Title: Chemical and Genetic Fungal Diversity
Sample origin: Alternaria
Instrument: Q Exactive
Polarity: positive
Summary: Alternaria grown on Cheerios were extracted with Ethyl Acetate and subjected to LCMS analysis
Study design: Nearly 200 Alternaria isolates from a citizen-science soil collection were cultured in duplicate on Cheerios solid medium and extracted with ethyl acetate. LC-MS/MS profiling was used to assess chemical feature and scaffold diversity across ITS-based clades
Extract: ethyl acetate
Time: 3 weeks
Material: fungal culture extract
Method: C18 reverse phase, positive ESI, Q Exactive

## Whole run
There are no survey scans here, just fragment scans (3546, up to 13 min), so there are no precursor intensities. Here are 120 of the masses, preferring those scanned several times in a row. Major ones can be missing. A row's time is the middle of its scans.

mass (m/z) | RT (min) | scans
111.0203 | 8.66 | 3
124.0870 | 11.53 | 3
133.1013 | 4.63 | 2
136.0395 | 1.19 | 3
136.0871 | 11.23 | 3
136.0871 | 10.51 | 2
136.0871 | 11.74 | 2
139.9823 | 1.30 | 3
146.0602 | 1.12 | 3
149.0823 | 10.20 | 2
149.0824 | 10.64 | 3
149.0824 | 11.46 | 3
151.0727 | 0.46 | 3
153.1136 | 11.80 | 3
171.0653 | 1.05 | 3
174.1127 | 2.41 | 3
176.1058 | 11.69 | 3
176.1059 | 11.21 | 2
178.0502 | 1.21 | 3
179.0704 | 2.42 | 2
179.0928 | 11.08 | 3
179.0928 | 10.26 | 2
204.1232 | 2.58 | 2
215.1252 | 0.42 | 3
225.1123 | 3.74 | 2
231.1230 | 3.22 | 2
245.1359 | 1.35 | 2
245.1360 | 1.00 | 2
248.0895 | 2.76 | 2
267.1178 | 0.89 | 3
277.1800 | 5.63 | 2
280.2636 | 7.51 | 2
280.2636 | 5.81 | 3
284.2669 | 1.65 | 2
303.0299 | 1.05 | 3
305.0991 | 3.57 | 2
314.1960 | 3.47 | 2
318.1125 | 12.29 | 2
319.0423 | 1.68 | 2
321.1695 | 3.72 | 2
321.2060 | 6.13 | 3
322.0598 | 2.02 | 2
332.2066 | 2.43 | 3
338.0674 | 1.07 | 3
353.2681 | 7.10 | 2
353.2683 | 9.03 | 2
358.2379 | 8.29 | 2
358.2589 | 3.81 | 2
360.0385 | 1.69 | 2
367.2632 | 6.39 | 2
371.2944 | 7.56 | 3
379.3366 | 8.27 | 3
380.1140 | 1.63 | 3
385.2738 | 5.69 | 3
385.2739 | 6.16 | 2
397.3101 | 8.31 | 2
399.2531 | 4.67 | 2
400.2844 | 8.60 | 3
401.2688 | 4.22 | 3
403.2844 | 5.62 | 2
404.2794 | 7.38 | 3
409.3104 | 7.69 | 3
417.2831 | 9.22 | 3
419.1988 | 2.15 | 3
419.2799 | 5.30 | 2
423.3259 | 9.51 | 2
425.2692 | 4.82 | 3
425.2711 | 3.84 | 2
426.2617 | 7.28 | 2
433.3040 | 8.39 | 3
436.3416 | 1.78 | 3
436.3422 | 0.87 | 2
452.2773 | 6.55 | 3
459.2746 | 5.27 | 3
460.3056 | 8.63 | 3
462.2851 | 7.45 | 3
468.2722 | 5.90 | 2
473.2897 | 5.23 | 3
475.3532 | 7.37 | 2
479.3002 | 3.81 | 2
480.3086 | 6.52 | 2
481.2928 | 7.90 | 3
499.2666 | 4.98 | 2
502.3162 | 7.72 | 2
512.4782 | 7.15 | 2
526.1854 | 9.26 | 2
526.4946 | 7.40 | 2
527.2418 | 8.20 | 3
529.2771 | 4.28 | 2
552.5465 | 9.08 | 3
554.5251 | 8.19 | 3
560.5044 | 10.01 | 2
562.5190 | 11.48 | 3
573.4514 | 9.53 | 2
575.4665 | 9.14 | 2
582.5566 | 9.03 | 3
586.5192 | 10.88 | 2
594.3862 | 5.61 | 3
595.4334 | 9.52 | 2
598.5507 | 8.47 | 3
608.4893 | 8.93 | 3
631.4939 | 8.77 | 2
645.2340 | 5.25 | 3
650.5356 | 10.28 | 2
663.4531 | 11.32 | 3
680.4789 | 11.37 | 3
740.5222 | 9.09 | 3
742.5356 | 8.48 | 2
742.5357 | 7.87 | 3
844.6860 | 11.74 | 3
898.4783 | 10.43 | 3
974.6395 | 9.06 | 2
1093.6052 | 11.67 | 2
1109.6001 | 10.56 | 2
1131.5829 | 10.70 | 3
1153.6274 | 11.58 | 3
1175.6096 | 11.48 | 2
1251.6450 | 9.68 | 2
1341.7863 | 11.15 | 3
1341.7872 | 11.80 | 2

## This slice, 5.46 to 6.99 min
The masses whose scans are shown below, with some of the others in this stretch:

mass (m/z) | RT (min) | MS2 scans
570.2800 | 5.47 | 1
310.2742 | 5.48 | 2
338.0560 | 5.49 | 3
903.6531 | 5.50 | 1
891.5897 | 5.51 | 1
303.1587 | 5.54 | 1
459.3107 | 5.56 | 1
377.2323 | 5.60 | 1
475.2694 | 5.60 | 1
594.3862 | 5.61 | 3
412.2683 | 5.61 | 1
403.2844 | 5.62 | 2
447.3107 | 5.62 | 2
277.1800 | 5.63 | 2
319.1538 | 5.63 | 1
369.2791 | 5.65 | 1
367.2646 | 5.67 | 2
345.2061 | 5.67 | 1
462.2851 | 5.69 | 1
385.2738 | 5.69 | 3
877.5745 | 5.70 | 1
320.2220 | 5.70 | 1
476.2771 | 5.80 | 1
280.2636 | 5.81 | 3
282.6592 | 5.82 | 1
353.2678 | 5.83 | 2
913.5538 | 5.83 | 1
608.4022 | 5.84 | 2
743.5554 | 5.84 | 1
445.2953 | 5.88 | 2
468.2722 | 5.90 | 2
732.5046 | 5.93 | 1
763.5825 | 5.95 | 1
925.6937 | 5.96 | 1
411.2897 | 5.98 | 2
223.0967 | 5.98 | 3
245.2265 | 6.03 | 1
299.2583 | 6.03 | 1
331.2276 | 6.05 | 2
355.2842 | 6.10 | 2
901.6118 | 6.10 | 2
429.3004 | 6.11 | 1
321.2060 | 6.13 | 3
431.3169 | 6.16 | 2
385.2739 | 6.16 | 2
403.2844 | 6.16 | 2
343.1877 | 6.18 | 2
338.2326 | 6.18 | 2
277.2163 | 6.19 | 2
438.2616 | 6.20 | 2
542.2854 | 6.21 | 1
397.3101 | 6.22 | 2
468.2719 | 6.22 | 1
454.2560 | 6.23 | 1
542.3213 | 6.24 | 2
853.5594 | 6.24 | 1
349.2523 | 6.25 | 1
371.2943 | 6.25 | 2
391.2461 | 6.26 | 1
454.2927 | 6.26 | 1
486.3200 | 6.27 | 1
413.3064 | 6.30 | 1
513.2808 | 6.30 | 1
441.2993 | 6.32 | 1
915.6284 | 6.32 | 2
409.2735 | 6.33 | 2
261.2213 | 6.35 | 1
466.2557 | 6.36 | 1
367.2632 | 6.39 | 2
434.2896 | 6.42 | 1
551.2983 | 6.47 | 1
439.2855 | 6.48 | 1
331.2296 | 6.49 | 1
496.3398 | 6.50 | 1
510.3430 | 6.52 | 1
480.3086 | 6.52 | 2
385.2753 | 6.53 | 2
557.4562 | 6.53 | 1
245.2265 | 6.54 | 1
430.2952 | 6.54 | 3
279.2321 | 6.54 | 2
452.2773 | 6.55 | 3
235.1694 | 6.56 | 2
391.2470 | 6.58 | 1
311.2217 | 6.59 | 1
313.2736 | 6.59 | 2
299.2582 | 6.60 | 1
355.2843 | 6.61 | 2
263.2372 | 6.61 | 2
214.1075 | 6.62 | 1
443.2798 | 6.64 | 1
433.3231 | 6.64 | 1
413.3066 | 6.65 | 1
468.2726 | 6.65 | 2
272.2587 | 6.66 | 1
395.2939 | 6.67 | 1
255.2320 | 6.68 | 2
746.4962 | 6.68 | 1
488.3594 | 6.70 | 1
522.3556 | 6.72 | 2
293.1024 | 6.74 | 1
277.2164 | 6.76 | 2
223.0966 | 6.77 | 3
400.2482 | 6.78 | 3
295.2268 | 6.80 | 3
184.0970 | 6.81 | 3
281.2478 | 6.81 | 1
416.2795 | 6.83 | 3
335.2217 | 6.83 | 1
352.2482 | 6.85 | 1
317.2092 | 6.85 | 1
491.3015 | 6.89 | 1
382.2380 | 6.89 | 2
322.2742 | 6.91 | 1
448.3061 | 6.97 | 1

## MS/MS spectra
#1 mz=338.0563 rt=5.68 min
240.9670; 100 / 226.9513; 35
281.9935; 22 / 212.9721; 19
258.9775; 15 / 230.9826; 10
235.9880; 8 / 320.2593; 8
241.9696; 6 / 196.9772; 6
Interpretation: Likely inorganic or metal-containing ion. This scan alone may not settle the call. (p = 0.78)

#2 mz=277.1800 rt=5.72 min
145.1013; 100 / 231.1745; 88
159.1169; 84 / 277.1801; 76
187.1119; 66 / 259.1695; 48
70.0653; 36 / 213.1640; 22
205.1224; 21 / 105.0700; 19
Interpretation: Neutral losses: H2O to 259.1695, CH2O2 to 231.1745, CH2O2 + H2O to 213.1640. Low-mass fragments fit 159.1169 C12H15+, 145.1013 C11H13+, 105.0700 C8H9+, 70.0653 C4H8N+. No confident formula. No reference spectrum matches.

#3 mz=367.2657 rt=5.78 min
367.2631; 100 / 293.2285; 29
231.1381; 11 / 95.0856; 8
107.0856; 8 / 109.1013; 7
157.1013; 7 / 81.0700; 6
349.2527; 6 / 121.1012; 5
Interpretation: Best ion formula, uncertain: C25H35O2+. (p = 0.77)

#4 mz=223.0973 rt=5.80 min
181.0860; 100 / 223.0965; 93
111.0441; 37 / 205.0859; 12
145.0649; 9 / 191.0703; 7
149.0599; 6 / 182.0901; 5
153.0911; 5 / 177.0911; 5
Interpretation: Neutral losses: H2O to 205.0859, C2H2O to 181.0860. Fragments: 205.0859 C12H13O3+, 181.0860 C10H13O3+, 145.0649 C10H9O+, 111.0441 C6H7O2+. C12H15O4+; most likely C12H14O4 as [M+H]+. No structure assigned. (p = 0.86).
Possible structures for C12H14O4 [M+H]+ (probability): Phomapyrone D, COc1cc(C(C)=CC(C)=O)oc(=O)c1C: 12%; COc1cc(=O)oc(C(C)=CC(C)=O)c1C (in silico): 4%; Chenopodolan F, COC1=C(C)OC2OC(C)=CC(C(C)=O)=C12: 3%; COc1cc(C=C(C)C(C)=O)oc(=O)c1C (in silico): 3%; none of these: 78%

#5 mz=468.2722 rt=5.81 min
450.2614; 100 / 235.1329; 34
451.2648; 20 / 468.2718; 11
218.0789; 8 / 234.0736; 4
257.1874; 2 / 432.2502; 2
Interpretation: Neutral losses: H2O to 450.2614. Assigned ions: 450.2614 C26H37NNaO4+, 235.1329 C14H19O3+, 218.0789 C10H13NNaO3+. C26H39NNaO5+; most likely C26H39NO5 as [M+Na]+. No structure assigned. (p = 0.86)

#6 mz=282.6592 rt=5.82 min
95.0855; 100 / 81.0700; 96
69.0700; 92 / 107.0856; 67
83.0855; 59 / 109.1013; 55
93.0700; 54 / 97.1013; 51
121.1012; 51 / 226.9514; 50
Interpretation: Low-mass fragments fit 81.0700 C6H9+, 69.0700 C5H9+. No confident formula. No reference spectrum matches.

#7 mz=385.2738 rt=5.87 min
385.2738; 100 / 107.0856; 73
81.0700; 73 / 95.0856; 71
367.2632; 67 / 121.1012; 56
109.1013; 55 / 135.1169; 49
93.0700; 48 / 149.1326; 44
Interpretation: Assigned ions: 107.0856 C8H11+, 95.0856 C7H11+, 81.0700 C6H9+. Level 2: terpestacin | C25H38O4 | [M+H-H2O]+ | CC1=CCC2(C)C(=O)C(O)=C(C(C)CO)C2CC=C(C)C(O)CCC(C)=CCC1

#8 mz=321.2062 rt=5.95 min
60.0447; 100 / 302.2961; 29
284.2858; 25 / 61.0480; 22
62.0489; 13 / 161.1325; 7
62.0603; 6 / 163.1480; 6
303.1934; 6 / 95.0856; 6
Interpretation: Peaks explained: 163.1480 C12H19+, 161.1325 C12H17+, 95.0856 C7H11+. Best ion formula, uncertain: C19H29O4+. Some main peaks are unassigned, so the spectrum may be mixed.

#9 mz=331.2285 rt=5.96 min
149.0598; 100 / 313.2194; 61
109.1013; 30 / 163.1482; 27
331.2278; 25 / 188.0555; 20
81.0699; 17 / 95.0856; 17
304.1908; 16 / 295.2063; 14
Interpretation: C21H31O3+; most likely C21H30O3 as [M+H]+. No structure assigned. (p = 0.80) Likely class: Prenol lipids.

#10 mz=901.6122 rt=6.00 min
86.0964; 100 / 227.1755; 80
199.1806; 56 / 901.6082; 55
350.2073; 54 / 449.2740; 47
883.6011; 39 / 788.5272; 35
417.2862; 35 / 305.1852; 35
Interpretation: Neutral losses: H2O to 883.6011. Low-mass fragments fit 86.0964 C5H12N+. No confident formula. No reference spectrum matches.

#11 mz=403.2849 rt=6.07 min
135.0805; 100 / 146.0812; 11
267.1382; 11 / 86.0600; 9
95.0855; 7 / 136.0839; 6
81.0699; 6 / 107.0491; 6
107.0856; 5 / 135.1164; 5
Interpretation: The ion is C25H39O4+. This scan alone may not settle the call. (p = 0.91)

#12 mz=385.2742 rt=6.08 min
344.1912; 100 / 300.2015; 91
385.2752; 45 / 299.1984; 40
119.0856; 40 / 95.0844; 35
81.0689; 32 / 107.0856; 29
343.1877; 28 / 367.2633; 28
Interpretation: Neutral losses: H2O to 367.2633. The ion is C25H37O3+.

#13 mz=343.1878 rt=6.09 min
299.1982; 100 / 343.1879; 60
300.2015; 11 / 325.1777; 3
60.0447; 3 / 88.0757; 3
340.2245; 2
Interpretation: Neutral losses: CO2 to 299.1982. C19H28NaO4+; most likely C19H28O4 as [M+Na]+. No structure assigned. (p = 0.78)

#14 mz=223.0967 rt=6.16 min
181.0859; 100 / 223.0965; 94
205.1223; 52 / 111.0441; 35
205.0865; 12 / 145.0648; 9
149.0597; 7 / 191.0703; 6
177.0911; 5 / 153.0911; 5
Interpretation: Neutral losses: H2O to 205.0865, C2H2O to 181.0859. Fragment formulas: 181.0859 C10H13O3+, 111.0441 C6H7O2+. C12H15O4+; most likely C12H14O4 as [M+H]+. No structure assigned. (p = 0.83).
Possible structures for C12H14O4 [M+H]+ (probability): Phomapyrone D, COc1cc(C(C)=CC(C)=O)oc(=O)c1C: 12%; COc1cc(=O)oc(C(C)=CC(C)=O)c1C (in silico): 4%; Chenopodolan F, COC1=C(C)OC2OC(C)=CC(C(C)=O)=C12: 3%; COc1cc(C=C(C)C(C)=O)oc(=O)c1C (in silico): 3%; none of these: 78%

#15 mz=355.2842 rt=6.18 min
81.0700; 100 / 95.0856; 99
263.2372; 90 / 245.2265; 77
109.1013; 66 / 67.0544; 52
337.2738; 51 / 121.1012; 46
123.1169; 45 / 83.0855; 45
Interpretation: Neutral losses: H2O to 337.2738. C21H39O4+; most likely C21H38O4 as [M+H]+. No structure assigned. (p = 0.97)

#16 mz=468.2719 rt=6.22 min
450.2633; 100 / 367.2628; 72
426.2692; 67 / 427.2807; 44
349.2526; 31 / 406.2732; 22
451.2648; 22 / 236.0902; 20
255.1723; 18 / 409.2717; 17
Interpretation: No confident formula. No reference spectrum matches.

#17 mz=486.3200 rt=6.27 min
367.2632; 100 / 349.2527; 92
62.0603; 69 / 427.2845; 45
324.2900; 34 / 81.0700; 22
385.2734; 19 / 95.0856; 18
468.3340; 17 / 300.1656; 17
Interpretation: Fragments: 367.2632 C25H35O2+, 349.2527 C25H33O+. Best ion formula, uncertain: C29H44NO5+. (p = 0.59)

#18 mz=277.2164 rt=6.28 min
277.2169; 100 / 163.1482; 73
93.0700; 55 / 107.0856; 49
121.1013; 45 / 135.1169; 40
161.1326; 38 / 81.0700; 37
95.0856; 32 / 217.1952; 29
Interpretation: Neutral losses: C2H4O2 to 217.1952. Low-mass fragments fit 163.1482 C12H19+, 161.1326 C12H17+, 135.1169 C10H15+, 107.0856 C8H11+, 93.0700 C7H9+. No confident formula. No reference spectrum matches.

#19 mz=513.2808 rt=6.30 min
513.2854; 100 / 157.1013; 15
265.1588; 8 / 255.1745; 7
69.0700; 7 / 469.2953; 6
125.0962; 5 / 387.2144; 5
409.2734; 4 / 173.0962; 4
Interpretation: Low-mass fragments fit 157.1013 C12H13+, 125.0962 C8H13O+, 69.0700 C5H9+. No confident formula. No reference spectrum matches.

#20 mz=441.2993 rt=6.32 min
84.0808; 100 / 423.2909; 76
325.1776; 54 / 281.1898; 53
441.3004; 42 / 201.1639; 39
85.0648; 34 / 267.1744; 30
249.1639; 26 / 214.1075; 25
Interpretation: Low-mass fragments fit 85.0648 C5H9O+, 84.0808 C5H10N+. No confident formula. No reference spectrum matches.

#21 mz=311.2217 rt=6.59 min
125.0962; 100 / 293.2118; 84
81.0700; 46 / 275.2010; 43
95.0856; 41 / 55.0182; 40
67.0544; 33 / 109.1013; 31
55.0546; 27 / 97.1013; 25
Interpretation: The ion is C18H31O4+. (p = 1.00)

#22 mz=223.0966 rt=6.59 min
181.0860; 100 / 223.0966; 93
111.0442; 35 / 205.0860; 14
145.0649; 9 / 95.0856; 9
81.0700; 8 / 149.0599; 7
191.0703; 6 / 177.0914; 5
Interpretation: The ion is C12H15O4+. (p = 1.00)

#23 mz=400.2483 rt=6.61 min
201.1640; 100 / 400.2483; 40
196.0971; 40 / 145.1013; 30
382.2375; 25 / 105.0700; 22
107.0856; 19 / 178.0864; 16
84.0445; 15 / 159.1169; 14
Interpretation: Peaks explained: 201.1640 C15H21+, 196.0971 C10H14NO3+. Level 3: C24H33NO4 | [M+H]+ | Altersetin or isomer | CC=CC=CC1C=CC2CC(C)CCC2C1(C)C(O)=C1C(=O)C(C(C)O)N=C1O Ambiguous: CC=CC=CC1C=CC2CC(C)CCC2C1(C)C(=O)c1c(O)[nH]c(C(C)O)c1O fits too.

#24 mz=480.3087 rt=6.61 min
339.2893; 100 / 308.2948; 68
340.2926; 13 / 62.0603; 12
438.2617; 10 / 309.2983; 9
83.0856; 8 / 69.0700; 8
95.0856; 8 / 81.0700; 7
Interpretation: lysophosphatidylethanolamine; LPE 18:1; C23H46NO7P; [M+H]+. Double-bond position and branching are not determined.

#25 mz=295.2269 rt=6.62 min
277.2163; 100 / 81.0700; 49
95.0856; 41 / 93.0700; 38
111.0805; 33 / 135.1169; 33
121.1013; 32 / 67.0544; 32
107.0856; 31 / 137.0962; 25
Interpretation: Assigned product ions: 277.2163 C18H29O2+, 81.0700 C6H9+. The ion is C18H31O3+. (p = 1.00)

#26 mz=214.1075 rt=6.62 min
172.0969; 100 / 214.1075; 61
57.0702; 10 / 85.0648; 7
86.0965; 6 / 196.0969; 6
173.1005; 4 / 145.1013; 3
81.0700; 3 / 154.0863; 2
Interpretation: Assigned product ions: 172.0969 C8H14NO3+, 86.0965 C5H12N+, 85.0648 C5H9O+, 57.0702 C4H9+. The ion is C10H16NO4+. (p = 1.00)

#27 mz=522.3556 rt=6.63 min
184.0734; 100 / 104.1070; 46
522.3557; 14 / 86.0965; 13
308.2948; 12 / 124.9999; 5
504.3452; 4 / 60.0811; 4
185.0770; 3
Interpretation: Peaks explained: 308.2948 C20H38NO+, 184.0734 C5H15NO4P+, 104.1070 C5H14NO+, 86.0965 C5H12N+. Fragments are those of a lysophosphatidylcholine. Mass fits LPC 18:1, C26H52NO7P, as [M+H]+. Double-bond position and branching are not determined.

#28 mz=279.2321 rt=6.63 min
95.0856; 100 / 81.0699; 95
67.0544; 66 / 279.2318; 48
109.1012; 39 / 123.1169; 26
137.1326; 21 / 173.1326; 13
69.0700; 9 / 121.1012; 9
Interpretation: The ion is C18H31O2+. (p = 1.00) Likely class: Fatty Acyls.

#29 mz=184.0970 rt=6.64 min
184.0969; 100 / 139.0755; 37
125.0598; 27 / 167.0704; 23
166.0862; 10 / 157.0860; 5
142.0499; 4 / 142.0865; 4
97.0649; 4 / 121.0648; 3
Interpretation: C9H14NO3+; most likely C9H13NO3 as [M+H]+. No structure assigned. (p = 0.92).
Possible structures for C9H13NO3 [M+H]+ (probability): 3-Aipta, CC(=O)C1=C(O)C(C(C)C)NC1=O: 15%; none of these: 85%

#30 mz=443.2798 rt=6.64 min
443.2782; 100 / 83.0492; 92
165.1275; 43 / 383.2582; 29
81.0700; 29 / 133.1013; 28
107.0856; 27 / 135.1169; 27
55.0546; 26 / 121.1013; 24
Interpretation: The ion is C27H39O5+. (p = 1.00)

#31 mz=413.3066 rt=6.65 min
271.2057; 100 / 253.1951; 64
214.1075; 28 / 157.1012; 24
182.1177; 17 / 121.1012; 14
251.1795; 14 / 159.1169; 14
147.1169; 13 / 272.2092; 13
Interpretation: The ion is C27H41O3+. (p = 0.99) Likely class: Steroids and steroid derivatives.

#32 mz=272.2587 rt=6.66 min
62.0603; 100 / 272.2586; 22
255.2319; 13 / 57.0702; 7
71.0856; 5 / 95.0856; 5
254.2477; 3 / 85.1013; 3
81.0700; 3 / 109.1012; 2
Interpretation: Neutral formula C16H33NO2 ([M+H]+); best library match Myristoyl Ethanolamide, SMILES CCCCCCCCCCCCCC(=O)NCCO. Lipid shorthand: NAE 14:0. Branching and double-bond position are not determined by this spectrum.

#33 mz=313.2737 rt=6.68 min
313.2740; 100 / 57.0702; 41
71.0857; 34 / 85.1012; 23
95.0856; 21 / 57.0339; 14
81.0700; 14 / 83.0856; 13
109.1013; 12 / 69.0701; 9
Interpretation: The ion is C19H37O3+. (p = 1.00) Likely class: Glycerolipids.

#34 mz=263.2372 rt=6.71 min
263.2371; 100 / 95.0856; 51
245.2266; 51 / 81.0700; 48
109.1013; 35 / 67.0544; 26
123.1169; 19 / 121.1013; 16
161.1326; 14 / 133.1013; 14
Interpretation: The ion is C18H31O+. (p = 1.00) Likely class: Fatty Acyls.

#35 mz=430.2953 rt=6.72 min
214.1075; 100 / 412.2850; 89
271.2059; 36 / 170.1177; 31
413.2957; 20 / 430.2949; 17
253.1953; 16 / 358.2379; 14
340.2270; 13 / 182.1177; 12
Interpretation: Level 3: C26H39NO4 | [M+H]+ | CCC(C)c1c(O)c(C(=O)C2C3C(C)CC(C)CC3C=CC2C2(C)OC2C)c(O)n1C or isomer

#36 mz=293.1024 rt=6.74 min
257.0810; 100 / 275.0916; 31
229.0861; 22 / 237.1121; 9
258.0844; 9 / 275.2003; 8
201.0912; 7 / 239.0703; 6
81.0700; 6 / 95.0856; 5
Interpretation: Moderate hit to Altenuene, COc1cc(O)c2c(c1)C1=CC(O)C(O)CC1(C)OC2=O; C15H16O6 as [M+H]+. The formula is firmer than the structure. Belongs to Benzopyrans.

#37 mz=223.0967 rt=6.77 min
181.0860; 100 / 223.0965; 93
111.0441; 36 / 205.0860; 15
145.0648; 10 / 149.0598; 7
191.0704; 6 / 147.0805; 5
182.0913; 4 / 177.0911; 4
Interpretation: Fragments: 181.0860 C10H13O3+, 111.0441 C6H7O2+. The ion is C12H15O4+. (p = 1.00)

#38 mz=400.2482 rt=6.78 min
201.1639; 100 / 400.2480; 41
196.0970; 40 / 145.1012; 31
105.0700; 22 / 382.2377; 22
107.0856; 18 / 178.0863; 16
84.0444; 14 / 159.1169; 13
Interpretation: C24H33NO4, [M+H]+: Altersetin or an isomer (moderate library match). CC=CC=CC1C=CC2CC(C)CCC2C1(C)C(O)=C1C(=O)C(C(C)O)N=C1O The isomer CC=CC=CC1C=CC2CC(C)CCC2C1(C)C(=O)c1c(O)[nH]c(C(C)O)c1O fits about as well. (Organoheterocyclic compounds > Pyrrolines)

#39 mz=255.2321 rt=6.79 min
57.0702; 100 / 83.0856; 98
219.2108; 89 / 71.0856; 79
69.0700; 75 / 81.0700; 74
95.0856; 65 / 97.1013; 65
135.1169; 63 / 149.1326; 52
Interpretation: Appears at about the same time as scan 32, and together they fit one molecule, C16H33NO2, as [M+H]+ there and [M+H-NH3]+ here. The ion is then C16H31O2+.

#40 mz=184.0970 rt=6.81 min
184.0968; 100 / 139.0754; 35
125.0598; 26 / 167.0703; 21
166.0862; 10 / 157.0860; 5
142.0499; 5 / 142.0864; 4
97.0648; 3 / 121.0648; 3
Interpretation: C9H14NO3+; most likely C9H13NO3 as [M+H]+. No structure assigned. (p = 0.92).
Possible structures for C9H13NO3 [M+H]+ (probability): 3-Aipta, CC(=O)C1=C(O)C(C(C)C)NC1=O: 15%; none of these: 85%

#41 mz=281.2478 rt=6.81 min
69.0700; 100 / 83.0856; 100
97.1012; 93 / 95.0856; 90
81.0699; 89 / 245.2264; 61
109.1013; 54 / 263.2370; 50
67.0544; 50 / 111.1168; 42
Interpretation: Assigned product ions: 97.1012 C7H13+, 95.0856 C7H11+, 83.0856 C6H11+, 69.0700 C5H9+. The ion is C18H33O2+. (p = 1.00) Likely class: Fatty Acyls.

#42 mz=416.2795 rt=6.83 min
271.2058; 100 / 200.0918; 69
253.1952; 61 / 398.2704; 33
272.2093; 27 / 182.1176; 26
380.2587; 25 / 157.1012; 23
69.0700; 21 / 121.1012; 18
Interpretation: Fragments: 271.2058 C19H27O+, 253.1952 C19H25+, 200.0918 C9H14NO4+. C25H38NO4+; most likely C25H37NO4 as [M+H]+. No structure assigned. (p = 0.94).
Possible structures for C25H37NO4 [M+H]+ (probability): CC1CC(C)C2C(C=CC(C3(C)OC3C)C2C(=O)C2=C(O)C(C(C)C)N(C)C2=O)C1: 19%; none of these: 81%

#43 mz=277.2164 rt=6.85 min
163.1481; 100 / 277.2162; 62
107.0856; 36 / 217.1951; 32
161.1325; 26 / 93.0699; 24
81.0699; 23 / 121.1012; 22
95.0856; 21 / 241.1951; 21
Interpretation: Fragments: 217.1951 C16H25+, 163.1481 C12H19+, 161.1325 C12H17+, 107.0856 C8H11+. The ion is C18H29O2+. (p = 1.00)

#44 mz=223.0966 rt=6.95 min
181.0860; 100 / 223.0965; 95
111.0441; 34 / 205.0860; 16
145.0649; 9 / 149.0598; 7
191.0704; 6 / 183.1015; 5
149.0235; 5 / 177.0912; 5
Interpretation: The ion is C12H15O4+. (p = 1.00)

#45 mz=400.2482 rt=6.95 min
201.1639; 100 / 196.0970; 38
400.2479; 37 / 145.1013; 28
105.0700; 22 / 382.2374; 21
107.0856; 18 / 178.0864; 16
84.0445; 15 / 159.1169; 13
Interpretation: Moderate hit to Altersetin, C(=CC)C=CC1C=CC2CC(C)CCC2C1(C)C(O)=C1C(=O)C(C(C)O)N=C1O; C24H33NO4 as [M+H]+. The formula is firmer than the structure. Alternative with the same formula: CC=CC=CC1C=CC2CC(C)CCC2C1(C)C(=O)c1c(O)[nH]c(C(C)O)c1O.

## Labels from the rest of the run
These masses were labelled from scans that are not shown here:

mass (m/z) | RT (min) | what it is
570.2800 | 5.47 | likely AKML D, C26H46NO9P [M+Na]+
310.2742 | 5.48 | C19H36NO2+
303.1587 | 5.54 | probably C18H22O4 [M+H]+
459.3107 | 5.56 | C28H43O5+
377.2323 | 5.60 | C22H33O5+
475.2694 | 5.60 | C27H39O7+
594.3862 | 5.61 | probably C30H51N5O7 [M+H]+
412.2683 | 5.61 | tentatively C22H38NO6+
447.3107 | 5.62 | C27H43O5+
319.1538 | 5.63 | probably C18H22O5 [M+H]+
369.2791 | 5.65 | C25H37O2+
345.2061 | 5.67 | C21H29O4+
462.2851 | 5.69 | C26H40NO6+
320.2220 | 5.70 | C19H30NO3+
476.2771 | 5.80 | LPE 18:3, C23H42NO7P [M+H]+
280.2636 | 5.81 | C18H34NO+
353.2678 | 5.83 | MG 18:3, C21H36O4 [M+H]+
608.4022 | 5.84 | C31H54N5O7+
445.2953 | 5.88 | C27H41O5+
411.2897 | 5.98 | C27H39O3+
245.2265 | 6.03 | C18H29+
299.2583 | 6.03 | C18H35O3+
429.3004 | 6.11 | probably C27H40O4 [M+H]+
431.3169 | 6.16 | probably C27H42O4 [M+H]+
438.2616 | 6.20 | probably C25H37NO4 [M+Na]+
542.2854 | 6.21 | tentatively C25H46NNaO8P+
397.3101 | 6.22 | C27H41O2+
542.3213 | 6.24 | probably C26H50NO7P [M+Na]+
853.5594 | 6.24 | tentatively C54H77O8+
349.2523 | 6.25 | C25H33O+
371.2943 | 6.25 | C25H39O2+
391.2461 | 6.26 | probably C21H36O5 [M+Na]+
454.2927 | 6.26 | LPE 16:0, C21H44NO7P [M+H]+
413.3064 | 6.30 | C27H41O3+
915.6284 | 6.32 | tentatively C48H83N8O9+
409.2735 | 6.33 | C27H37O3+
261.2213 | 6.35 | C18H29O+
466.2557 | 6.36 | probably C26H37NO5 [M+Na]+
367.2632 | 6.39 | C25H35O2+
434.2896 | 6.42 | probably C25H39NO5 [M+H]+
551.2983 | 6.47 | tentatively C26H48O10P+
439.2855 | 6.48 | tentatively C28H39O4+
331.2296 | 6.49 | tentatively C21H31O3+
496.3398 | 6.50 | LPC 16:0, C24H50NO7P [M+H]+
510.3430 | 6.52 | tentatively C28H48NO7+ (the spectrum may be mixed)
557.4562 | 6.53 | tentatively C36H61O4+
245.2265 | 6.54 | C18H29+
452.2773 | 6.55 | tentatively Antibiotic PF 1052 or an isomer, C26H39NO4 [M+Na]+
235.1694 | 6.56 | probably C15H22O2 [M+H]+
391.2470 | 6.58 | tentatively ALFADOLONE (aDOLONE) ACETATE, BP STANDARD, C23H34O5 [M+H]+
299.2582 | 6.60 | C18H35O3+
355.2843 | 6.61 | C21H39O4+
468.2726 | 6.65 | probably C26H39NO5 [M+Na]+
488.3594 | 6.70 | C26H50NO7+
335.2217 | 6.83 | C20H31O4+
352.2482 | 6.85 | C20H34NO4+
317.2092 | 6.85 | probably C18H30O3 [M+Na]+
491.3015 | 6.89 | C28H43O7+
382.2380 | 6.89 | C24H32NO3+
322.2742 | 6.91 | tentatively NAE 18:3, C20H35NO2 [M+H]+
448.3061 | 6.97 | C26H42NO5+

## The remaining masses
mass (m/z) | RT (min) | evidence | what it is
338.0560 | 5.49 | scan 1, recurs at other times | probably an inorganic or metal-containing ion (perhaps background, or a peak's tail)
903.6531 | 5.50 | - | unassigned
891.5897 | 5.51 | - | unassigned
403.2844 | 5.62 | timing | probably [M+H]+ of the molecule that gives 385.2738 (putatively terpestacin)
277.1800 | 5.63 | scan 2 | unassigned
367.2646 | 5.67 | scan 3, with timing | probably [M+H-2H2O]+ of the molecule that gives 385.2738 (putatively terpestacin)
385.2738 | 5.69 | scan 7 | putatively terpestacin, C25H38O4 [M+H-H2O]+
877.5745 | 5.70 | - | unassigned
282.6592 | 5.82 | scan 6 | unassigned
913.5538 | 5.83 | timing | probably [2M+Na]+ of the molecule that gives 468.2722 (C26H39NO5)
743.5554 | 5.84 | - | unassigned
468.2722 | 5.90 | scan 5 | probably C26H39NO5 [M+Na]+
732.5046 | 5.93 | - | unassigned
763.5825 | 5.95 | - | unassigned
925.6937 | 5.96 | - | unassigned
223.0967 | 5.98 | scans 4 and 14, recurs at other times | probably C12H14O4 [M+H]+ (perhaps background, or a peak's tail)
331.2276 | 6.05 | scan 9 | probably C21H30O3 [M+H]+
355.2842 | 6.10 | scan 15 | probably C21H38O4 [M+H]+
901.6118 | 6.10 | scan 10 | unassigned
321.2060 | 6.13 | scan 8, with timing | probably [M+H]+ of the molecule that gives 343.1877 (C19H28O4)
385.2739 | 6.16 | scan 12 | probably C25H37O3+
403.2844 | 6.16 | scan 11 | probably C25H39O4+
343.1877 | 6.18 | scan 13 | probably C19H28O4 [M+Na]+
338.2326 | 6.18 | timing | probably [M+NH4]+ of the molecule that gives 343.1877 (C19H28O4)
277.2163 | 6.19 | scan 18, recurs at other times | unassigned (perhaps background, or a peak's tail)
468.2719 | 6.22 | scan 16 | unassigned
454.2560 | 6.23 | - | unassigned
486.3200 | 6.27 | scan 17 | tentatively C29H44NO5+
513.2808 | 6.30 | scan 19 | unassigned
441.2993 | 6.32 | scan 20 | unassigned
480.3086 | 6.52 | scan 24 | LPE 18:1, C23H46NO7P [M+H]+
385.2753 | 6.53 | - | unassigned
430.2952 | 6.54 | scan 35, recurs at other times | tentatively CCC(C)c1c(O)c(C(=O)C2C3C(C)CC(C)CC3C=CC2C2(C)OC2C)c(O)n1C or an isomer, C26H39NO4 [M+H]+ (perhaps background, or a peak's tail)
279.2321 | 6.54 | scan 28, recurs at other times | C18H31O2+ (perhaps background, or a peak's tail)
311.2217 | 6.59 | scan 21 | C18H31O4+
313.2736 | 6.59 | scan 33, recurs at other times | C19H37O3+ (perhaps background, or a peak's tail)
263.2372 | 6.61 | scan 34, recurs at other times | C18H31O+ (perhaps background, or a peak's tail)
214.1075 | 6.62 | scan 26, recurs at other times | C10H16NO4+ (perhaps background, or a peak's tail)
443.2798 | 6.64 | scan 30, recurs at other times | C27H39O5+ (perhaps background, or a peak's tail)
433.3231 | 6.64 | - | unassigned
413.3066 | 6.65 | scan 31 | C27H41O3+
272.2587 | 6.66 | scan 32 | putatively Myristoyl Ethanolamide or an isomer, C16H33NO2 [M+H]+
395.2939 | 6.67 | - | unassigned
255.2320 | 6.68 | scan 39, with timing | probably [M+H-NH3]+ of the molecule that gives 272.2587 (putatively Myristoyl Ethanolamide or an isomer)
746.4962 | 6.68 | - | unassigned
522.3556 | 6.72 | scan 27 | LPC 18:1, C26H52NO7P [M+H]+
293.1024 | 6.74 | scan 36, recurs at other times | tentatively Altenuene or an isomer, C15H16O6 [M+H]+ (perhaps background, or a peak's tail)
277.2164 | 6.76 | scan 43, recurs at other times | C18H29O2+ (perhaps background, or a peak's tail)
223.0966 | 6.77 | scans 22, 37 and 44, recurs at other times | C12H15O4+ (perhaps background, or a peak's tail)
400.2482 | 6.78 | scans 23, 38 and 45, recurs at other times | tentatively Altersetin or an isomer, C24H33NO4 [M+H]+ (perhaps background, or a peak's tail)
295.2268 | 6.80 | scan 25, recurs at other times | C18H31O3+ (perhaps background, or a peak's tail)
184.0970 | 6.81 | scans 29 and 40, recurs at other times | probably C9H13NO3 [M+H]+ (perhaps background, or a peak's tail)
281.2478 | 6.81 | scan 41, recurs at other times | C18H33O2+ (perhaps background, or a peak's tail)
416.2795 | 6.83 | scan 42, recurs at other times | probably C25H37NO4 [M+H]+ (perhaps background, or a peak's tail)

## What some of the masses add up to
- At 5.69 min, 3 masses probably come from one molecule, putatively terpestacin (C25H38O4): 385.2738 [M+H-H2O]+, 403.2844 [M+H]+ and 367.2646 [M+H-2H2O]+.
- At 5.90 min, 2 masses probably come from one molecule, C26H39NO5: 468.2722 [M+Na]+ and 913.5538 [2M+Na]+.
- At 6.18 min, 3 masses probably come from one molecule, C19H28O4: 343.1877 [M+Na]+, 321.2060 [M+H]+ and 338.2326 [M+NH4]+.
- At 6.66 min, 2 masses probably come from one molecule, putatively Myristoyl Ethanolamide or an isomer (C16H33NO2): 272.2587 [M+H]+ and 255.2320 [M+H-NH3]+.